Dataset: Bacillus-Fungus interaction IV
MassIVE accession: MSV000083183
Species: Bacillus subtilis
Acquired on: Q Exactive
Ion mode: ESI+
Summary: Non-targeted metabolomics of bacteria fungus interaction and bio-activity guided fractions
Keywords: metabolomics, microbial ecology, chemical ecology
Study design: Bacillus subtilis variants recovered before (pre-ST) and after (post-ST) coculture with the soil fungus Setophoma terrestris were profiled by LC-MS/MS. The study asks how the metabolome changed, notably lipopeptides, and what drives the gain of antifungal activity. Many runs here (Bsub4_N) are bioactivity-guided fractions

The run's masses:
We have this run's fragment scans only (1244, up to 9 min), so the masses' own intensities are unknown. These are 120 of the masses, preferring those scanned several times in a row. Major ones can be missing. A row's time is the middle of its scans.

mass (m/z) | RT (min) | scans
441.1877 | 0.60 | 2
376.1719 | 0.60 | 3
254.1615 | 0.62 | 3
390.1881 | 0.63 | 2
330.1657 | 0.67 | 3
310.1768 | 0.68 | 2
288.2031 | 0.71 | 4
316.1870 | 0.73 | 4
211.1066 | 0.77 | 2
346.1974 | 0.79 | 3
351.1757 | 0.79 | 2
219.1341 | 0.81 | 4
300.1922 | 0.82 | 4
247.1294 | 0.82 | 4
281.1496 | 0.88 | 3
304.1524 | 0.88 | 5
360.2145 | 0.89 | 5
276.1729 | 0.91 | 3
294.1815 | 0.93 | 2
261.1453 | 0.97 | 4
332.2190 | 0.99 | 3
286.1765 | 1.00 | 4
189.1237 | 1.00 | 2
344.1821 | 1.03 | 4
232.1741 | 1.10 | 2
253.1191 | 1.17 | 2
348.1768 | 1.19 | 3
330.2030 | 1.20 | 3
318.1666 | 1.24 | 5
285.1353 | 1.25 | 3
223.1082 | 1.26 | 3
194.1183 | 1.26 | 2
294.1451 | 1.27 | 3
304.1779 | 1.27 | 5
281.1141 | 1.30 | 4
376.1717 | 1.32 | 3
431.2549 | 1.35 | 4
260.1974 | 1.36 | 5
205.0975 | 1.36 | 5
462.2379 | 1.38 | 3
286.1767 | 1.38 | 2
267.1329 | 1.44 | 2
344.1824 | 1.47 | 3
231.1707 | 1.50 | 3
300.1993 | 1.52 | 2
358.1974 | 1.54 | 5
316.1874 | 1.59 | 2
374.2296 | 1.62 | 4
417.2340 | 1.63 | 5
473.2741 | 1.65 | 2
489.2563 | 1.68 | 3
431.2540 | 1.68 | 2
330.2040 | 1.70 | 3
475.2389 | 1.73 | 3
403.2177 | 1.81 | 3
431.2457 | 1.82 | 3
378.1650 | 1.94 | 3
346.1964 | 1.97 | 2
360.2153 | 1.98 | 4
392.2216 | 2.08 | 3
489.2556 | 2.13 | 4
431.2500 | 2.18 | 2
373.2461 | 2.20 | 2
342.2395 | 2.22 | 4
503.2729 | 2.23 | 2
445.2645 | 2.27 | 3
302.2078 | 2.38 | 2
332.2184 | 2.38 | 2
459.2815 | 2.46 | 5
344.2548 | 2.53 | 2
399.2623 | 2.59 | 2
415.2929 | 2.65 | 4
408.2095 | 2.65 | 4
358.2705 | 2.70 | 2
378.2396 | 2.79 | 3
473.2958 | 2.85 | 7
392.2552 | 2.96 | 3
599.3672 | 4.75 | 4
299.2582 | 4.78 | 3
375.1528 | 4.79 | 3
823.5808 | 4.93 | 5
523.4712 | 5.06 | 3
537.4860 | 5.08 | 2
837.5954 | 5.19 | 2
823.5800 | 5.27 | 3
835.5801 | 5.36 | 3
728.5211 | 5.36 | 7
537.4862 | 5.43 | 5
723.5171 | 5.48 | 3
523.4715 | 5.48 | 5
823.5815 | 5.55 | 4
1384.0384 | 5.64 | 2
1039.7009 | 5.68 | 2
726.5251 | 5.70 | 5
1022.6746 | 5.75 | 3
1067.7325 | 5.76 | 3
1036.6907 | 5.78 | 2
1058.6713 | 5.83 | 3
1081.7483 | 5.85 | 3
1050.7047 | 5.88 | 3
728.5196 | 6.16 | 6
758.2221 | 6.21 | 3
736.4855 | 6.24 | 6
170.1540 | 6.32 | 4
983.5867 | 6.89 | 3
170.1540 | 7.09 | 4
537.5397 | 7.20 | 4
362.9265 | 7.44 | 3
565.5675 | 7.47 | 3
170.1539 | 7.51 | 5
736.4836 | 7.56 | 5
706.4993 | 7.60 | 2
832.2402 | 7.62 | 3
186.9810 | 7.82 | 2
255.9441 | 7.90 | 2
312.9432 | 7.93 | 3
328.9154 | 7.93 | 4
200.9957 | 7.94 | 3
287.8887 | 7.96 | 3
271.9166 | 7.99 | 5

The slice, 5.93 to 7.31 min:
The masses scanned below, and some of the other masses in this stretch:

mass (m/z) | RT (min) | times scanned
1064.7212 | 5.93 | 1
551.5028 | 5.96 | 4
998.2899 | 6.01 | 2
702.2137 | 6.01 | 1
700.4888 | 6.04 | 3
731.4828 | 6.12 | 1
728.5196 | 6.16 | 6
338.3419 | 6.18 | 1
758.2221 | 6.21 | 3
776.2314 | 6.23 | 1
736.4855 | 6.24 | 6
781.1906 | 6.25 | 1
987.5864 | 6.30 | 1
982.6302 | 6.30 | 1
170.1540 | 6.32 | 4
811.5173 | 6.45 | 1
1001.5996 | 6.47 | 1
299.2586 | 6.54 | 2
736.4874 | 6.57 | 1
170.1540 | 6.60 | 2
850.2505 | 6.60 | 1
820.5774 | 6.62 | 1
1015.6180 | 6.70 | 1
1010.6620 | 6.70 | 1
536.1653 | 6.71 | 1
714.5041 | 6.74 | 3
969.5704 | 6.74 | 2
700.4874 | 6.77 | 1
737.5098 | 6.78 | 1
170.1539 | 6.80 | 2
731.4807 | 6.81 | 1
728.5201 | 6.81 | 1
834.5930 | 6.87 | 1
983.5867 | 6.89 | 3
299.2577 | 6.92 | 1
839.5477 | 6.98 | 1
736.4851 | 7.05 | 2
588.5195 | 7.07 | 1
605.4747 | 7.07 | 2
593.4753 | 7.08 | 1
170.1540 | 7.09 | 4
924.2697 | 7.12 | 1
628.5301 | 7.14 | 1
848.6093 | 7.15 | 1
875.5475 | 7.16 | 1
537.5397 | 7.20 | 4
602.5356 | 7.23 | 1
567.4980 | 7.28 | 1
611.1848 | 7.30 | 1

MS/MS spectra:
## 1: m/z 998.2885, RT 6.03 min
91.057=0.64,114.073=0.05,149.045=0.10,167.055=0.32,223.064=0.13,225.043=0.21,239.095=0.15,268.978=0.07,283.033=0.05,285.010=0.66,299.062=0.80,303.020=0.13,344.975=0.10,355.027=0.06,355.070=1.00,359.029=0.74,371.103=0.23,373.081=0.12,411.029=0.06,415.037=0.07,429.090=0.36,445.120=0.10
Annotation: Likely siloxane background ion.

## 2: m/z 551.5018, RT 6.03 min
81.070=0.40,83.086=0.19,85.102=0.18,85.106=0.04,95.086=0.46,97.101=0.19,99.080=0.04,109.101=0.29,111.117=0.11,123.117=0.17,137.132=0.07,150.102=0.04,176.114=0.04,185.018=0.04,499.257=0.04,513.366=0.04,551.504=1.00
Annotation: Ion formula probably C35H67O4+.
Assigned peaks:
81.070: C6H9+
83.086: C6H11+
85.102: C6H13+
95.086: C7H11+
97.101: C7H13+
99.080: C6H11O+
109.101: C8H13+
111.117: C8H15+
123.117: C9H15+
137.132: C10H17+
551.504: C35H67O4+ precursor

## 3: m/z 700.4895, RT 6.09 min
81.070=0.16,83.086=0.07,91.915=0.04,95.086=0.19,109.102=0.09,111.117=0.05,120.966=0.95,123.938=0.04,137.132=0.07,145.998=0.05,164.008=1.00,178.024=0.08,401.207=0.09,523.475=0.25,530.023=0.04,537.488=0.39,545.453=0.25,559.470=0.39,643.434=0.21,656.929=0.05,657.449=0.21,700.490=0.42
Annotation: Ion C36H72NNaO8P+, likely [M+Na]+ of C36H72NO8P; structure open. Likely class: Glycerophospholipids.
Assigned peaks:
81.070: C6H9+
83.086: C6H11+
95.086: C7H11+
109.102: C8H13+
111.117: C8H15+
137.132: C10H17+
145.998: C2H6NNaO3P+
164.008: C2H8NNaO4P+
178.024: C3H10NNaO4P+
401.207: C18H35NaO6P+
523.475: C33H63O4+ (loss of C3H9NNaO4P)
545.453: C33H62NaO4+ (loss of C3H10NO4P)
559.470: C34H64NaO4+ (loss of C2H8NO4P)
657.449: C34H67NaO8P+ (loss of C2H5N)
700.490: C36H72NNaO8P+ precursor

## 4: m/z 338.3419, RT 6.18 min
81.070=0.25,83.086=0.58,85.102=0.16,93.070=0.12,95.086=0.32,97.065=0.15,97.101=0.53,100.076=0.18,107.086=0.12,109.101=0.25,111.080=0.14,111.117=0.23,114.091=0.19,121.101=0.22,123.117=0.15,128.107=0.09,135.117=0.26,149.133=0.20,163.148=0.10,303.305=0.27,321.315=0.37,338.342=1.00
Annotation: Ion C22H44NO+, likely [M+H]+ of C22H43NO; structure open. Likely class: Fatty Acyls.
Assigned peaks:
81.070: C6H9+
83.086: C6H11+
85.102: C6H13+
93.070: C7H9+
95.086: C7H11+
97.065: C6H9O+
97.101: C7H13+
100.076: C5H10NO+
107.086: C8H11+
109.101: C8H13+
111.080: C7H11O+
111.117: C8H15+
114.091: C6H12NO+
121.101: C9H13+
123.117: C9H15+
128.107: C7H14NO+
135.117: C10H15+
149.133: C11H17+
163.148: C12H19+
303.305: C22H39+ (loss of H2O + NH3)
321.315: C22H41O+ (loss of NH3)
338.342: C22H44NO+ precursor

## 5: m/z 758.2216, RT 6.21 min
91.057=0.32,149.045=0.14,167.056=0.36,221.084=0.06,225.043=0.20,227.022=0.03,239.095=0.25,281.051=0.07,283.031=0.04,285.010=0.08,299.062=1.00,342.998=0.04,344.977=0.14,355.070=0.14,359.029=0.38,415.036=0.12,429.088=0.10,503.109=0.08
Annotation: Likely siloxane background ion.

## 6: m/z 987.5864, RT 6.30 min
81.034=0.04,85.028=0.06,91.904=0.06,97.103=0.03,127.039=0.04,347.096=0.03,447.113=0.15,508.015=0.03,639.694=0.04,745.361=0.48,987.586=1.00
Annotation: Small ions: 85.028 C4H5O2+, 81.034 C5H5O+. No confident formula. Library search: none.

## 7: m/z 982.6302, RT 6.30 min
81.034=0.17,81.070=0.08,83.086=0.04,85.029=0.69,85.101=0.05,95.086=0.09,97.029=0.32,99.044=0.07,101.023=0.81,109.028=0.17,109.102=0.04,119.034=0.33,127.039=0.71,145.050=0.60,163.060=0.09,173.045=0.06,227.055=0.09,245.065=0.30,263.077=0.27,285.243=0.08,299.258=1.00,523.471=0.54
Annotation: Small ions: 127.039 C6H7O3+, 109.028 C6H5O2+, 101.023 C4H5O3+, 97.029 C5H5O2+, 95.086 C7H11+, 85.029 C4H5O2+, 81.070 C6H9+, 81.034 C5H5O+. No confident formula. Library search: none.

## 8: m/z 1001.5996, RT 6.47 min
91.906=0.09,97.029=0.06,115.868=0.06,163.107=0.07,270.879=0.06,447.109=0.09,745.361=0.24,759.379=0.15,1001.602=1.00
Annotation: Small ions: 163.107 C6H15N2O3+, 97.029 C5H5O2+. No confident formula. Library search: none.

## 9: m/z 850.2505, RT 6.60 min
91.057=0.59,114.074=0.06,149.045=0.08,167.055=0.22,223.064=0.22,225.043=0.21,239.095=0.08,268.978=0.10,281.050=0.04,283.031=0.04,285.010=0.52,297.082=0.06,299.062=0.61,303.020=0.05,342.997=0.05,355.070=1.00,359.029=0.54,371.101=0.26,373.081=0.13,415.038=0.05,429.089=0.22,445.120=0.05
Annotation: Likely siloxane background ion.

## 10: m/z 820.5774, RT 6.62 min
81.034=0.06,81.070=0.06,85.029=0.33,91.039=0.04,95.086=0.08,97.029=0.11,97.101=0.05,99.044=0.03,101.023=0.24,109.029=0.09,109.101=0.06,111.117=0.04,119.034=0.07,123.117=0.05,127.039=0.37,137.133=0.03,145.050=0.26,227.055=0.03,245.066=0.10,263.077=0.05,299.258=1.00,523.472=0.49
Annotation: Small ions: 127.039 C6H7O3+, 109.101 C8H13+, 109.029 C6H5O2+, 101.023 C4H5O3+, 97.029 C5H5O2+, 95.086 C7H11+, 85.029 C4H5O2+, 81.070 C6H9+, 81.034 C5H5O+. No confident formula. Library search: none.

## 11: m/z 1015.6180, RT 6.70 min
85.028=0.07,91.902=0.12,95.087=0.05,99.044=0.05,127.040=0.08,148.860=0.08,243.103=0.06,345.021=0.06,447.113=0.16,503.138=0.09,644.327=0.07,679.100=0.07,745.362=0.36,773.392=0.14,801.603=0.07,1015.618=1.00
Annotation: Small ions: 127.040 C6H7O3+, 99.044 C5H7O2+, 85.028 C4H5O2+. No confident formula. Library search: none.

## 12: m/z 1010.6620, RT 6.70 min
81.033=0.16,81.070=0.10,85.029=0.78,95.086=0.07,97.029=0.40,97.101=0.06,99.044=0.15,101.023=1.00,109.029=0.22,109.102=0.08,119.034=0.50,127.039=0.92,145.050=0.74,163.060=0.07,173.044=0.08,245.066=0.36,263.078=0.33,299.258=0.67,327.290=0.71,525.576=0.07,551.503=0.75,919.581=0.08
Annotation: Small ions: 127.039 C6H7O3+, 109.102 C8H13+, 109.029 C6H5O2+, 101.023 C4H5O3+, 97.101 C7H13+, 97.029 C5H5O2+, 95.086 C7H11+, 85.029 C4H5O2+, 81.070 C6H9+. No confident formula. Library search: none.

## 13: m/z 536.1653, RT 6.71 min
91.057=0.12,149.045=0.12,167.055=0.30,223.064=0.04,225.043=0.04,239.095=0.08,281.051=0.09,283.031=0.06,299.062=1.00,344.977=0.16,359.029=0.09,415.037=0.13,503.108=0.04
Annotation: Likely siloxane background ion.

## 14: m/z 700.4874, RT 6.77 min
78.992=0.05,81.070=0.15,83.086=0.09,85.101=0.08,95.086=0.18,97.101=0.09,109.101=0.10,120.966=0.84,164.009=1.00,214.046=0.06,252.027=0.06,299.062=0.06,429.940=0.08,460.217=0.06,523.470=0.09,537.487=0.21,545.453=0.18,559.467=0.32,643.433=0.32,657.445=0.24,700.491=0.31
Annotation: Ion C36H72NNaO8P+, likely [M+Na]+ of C36H72NO8P; structure open.
Assigned peaks:
81.070: C6H9+
83.086: C6H11+
85.101: C6H13+
95.086: C7H11+
97.101: C7H13+
109.101: C8H13+
164.009: C2H8NNaO4P+
523.470: C31H64NaO4+ (loss of C5H8NO4P)
545.453: C33H62NaO4+ (loss of C3H10NO4P)
643.433: C33H65NaO8P+ (loss of C3H7N)
657.445: C34H67NaO8P+ (loss of C2H5N)
700.491: C36H72NNaO8P+ precursor

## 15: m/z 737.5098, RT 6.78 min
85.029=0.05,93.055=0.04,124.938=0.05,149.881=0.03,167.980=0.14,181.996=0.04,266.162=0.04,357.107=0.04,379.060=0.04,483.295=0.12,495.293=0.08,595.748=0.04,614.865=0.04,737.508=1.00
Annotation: Small ions: 93.055 C3H9O3+, 85.029 C4H5O2+. No confident formula. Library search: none.

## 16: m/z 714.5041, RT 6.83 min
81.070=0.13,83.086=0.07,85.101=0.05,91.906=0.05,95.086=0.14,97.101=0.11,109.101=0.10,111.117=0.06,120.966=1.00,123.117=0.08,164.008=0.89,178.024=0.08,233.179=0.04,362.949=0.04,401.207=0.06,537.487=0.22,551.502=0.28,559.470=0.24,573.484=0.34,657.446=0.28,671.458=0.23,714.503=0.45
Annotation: Composition C37H74NNaO8P+; not identified further. Likely class: Glycerophospholipids.
Assigned peaks:
81.070: C6H9+
83.086: C6H11+
85.101: C6H13+
95.086: C7H11+
97.101: C7H13+
109.101: C8H13+
111.117: C8H15+
123.117: C9H15+
164.008: C2H8NNaO4P+
178.024: C3H10NNaO4P+
401.207: C18H35NaO6P+
573.484: C35H66NaO4+ (loss of C2H8NO4P)
657.446: C34H67NaO8P+ (loss of C3H7N)
714.503: C37H74NNaO8P+ precursor

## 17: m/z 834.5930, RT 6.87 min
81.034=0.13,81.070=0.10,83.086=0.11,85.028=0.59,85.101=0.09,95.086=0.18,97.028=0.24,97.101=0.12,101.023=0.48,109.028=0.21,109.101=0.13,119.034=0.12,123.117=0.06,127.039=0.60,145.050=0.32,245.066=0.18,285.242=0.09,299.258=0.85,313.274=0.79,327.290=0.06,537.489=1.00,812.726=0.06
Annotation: Ion formula probably C44H84NO13+.
Assigned peaks:
81.034: C5H5O+
81.070: C6H9+
83.086: C6H11+
85.028: C4H5O2+
85.101: C6H13+
95.086: C7H11+
97.028: C5H5O2+
97.101: C7H13+
101.023: C4H5O3+
109.028: C6H5O2+
109.101: C8H13+
119.034: C4H7O4+
123.117: C9H15+
127.039: C6H7O3+
145.050: C6H9O4+
245.066: C10H13O7+
285.242: C17H33O3+
299.258: C18H35O3+
313.274: C19H37O3+
327.290: C20H39O3+
537.489: C34H65O4+

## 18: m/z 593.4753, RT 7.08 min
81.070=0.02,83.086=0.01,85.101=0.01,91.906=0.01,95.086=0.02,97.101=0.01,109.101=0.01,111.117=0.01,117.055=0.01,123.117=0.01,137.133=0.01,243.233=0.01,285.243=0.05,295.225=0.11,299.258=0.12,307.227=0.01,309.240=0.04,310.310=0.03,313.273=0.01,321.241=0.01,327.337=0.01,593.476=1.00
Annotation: Ion formula probably C34H66NaO6+.
Assigned peaks:
81.070: C6H9+
83.086: C6H11+
85.101: C6H13+
95.086: C7H11+
97.101: C7H13+
109.101: C8H13+
111.117: C8H15+
117.055: C5H9O3+
123.117: C9H15+
137.133: C10H17+
243.233: C15H31O2+
285.243: C17H33O3+
295.225: C16H32NaO3+
299.258: C18H35O3+
307.227: C19H31O3+
309.240: C17H34NaO3+
313.273: C19H37O3+
593.476: C34H66NaO6+ precursor

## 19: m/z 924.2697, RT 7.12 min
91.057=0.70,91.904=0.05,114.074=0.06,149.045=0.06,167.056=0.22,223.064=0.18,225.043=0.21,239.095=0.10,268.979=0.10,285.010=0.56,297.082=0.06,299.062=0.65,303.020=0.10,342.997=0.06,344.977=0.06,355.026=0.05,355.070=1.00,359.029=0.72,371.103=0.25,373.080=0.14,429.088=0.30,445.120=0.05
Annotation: Likely siloxane background ion.

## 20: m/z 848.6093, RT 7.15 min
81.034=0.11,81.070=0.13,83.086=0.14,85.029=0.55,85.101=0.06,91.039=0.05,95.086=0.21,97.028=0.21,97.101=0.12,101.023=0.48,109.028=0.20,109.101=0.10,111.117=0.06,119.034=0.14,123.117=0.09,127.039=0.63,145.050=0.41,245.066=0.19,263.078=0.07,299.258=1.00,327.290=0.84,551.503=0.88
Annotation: Small ions: 127.039 C6H7O3+, 123.117 C9H15+, 111.117 C8H15+, 109.101 C8H13+, 101.023 C4H5O3+, 97.101 C7H13+, 97.028 C5H5O2+, 95.086 C7H11+, 85.101 C6H13+, 85.029 C4H5O2+, 83.086 C6H11+, 81.070 C6H9+, 81.034 C5H5O+. No confident formula. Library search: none.

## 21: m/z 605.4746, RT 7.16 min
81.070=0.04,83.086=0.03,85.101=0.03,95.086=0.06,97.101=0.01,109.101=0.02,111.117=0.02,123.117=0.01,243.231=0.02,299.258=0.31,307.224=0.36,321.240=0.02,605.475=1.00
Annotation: Ion formula probably C35H66NaO6+.
Assigned peaks:
81.070: C6H9+
83.086: C6H11+
85.101: C6H13+
95.086: C7H11+
97.101: C7H13+
109.101: C8H13+
111.117: C8H15+
243.231: C15H31O2+
299.258: C18H35O3+
307.224: C17H32NaO3+
321.240: C18H34NaO3+
605.475: C35H66NaO6+ precursor

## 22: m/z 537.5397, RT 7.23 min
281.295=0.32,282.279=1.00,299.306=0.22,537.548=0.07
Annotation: [M+H]+ of C34H68N2O2; probably N-[2-(hexadecanoylamino)ethyl]hexadecanamide, CCCCCCCCCCCCCCCC(=O)NCCNC(=O)CCCCCCCCCCCCCCC or a near isomer.
Assigned peaks:
281.295: C18H37N2+
282.279: C18H36NO+
299.306: C18H39N2O+

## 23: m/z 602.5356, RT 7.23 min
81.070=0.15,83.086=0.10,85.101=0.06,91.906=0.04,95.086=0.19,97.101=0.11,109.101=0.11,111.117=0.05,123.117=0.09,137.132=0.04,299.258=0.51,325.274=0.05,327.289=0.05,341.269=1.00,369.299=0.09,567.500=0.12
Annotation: Ion C35H72NO6+, likely [M+NH4]+ of C35H68O6; structure open.
Assigned peaks:
81.070: C6H9+
83.086: C6H11+
85.101: C6H13+
95.086: C7H11+
97.101: C7H13+
109.101: C8H13+
111.117: C8H15+
123.117: C9H15+
299.258: C18H35O3+
325.274: C20H37O3+
327.289: C20H39O3+
567.500: C35H67O5+ (loss of H2O + NH3)

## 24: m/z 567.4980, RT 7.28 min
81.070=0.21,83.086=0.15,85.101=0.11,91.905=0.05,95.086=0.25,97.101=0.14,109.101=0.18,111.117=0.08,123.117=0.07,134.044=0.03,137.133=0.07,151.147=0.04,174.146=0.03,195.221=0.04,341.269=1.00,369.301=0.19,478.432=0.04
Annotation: Comes out with scan 23, and the two masses fit one molecule, C35H68O6, as [M+NH4]+ there and [M+H-H2O]+ here. Going by this scan only: Tentative formulas, best first: C35H67O5+ 0.84. The first would be C35H66O5 as [M+H]+. If C35H67O5+: fragment formulas: 369.301 C22H41O4+, 341.269 C20H37O4+, 137.133 C10H17+, 123.117 C9H15+, 111.117 C8H15+, 109.101 C8H13+, 97.101 C7H13+, 95.086 C7H11+, 85.101 C6H13+, 83.086 C6H11+, 81.070 C6H9+. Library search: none.

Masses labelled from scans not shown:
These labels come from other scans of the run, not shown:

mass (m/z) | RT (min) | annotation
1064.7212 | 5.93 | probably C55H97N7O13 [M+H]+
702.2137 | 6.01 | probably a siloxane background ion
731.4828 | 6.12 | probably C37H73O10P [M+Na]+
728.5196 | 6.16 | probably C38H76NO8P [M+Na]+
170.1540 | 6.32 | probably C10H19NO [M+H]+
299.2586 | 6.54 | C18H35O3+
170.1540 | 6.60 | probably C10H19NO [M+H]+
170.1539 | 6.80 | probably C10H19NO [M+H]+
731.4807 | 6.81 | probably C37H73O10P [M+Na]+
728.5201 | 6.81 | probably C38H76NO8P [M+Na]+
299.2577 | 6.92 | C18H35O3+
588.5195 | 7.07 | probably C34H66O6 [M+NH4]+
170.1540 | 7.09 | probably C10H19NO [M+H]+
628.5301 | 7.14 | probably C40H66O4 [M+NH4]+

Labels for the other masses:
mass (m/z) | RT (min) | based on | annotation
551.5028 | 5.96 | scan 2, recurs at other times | tentatively C35H67O4+ (perhaps background, or a peak's tail)
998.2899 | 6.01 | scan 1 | probably a siloxane background ion
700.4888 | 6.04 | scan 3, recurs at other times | probably C36H72NO8P [M+Na]+ (perhaps background, or a peak's tail)
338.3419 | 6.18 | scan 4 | probably C22H43NO [M+H]+
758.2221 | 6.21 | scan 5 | probably a siloxane background ion
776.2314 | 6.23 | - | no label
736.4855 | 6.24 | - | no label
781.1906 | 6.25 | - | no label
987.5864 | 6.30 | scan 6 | no label
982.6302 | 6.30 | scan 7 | no label
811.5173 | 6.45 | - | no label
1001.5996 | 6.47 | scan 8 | no label
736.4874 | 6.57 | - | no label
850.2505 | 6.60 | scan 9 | probably a siloxane background ion
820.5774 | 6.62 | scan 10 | no label
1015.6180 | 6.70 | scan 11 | no label
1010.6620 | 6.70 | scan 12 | no label
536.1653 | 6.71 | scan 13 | probably a siloxane background ion
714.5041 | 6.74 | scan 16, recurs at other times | C37H74NNaO8P+ (perhaps background, or a peak's tail)
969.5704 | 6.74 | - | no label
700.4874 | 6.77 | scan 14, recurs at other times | probably C36H72NO8P [M+Na]+ (perhaps background, or a peak's tail)
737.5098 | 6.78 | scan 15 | no label
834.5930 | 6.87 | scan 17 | tentatively C44H84NO13+
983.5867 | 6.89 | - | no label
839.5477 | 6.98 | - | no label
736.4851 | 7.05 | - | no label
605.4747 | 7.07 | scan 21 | tentatively C35H66NaO6+
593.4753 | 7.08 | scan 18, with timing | probably [M+Na]+ of the molecule that gives 588.5195 (C34H66O6)
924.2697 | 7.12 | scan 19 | probably a siloxane background ion
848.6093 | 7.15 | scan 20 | no label
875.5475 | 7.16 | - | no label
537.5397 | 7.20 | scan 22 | likely N-[2-(hexadecanoylamino)ethyl]hexadecanamide or an isomer, C34H68N2O2 [M+H]+, usually a lab contaminant
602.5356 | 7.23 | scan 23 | probably C35H68O6 [M+NH4]+
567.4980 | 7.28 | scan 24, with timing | probably [M+H-H2O]+ of the molecule that gives 602.5356 (C35H68O6)
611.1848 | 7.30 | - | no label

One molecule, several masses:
- At 7.07 min, 2 masses probably come from one molecule, C34H66O6: 588.5195 [M+NH4]+ and 593.4753 [M+Na]+.
- At 7.23 min, 2 masses probably come from one molecule, C35H68O6: 602.5356 [M+NH4]+ and 567.4980 [M+H-H2O]+.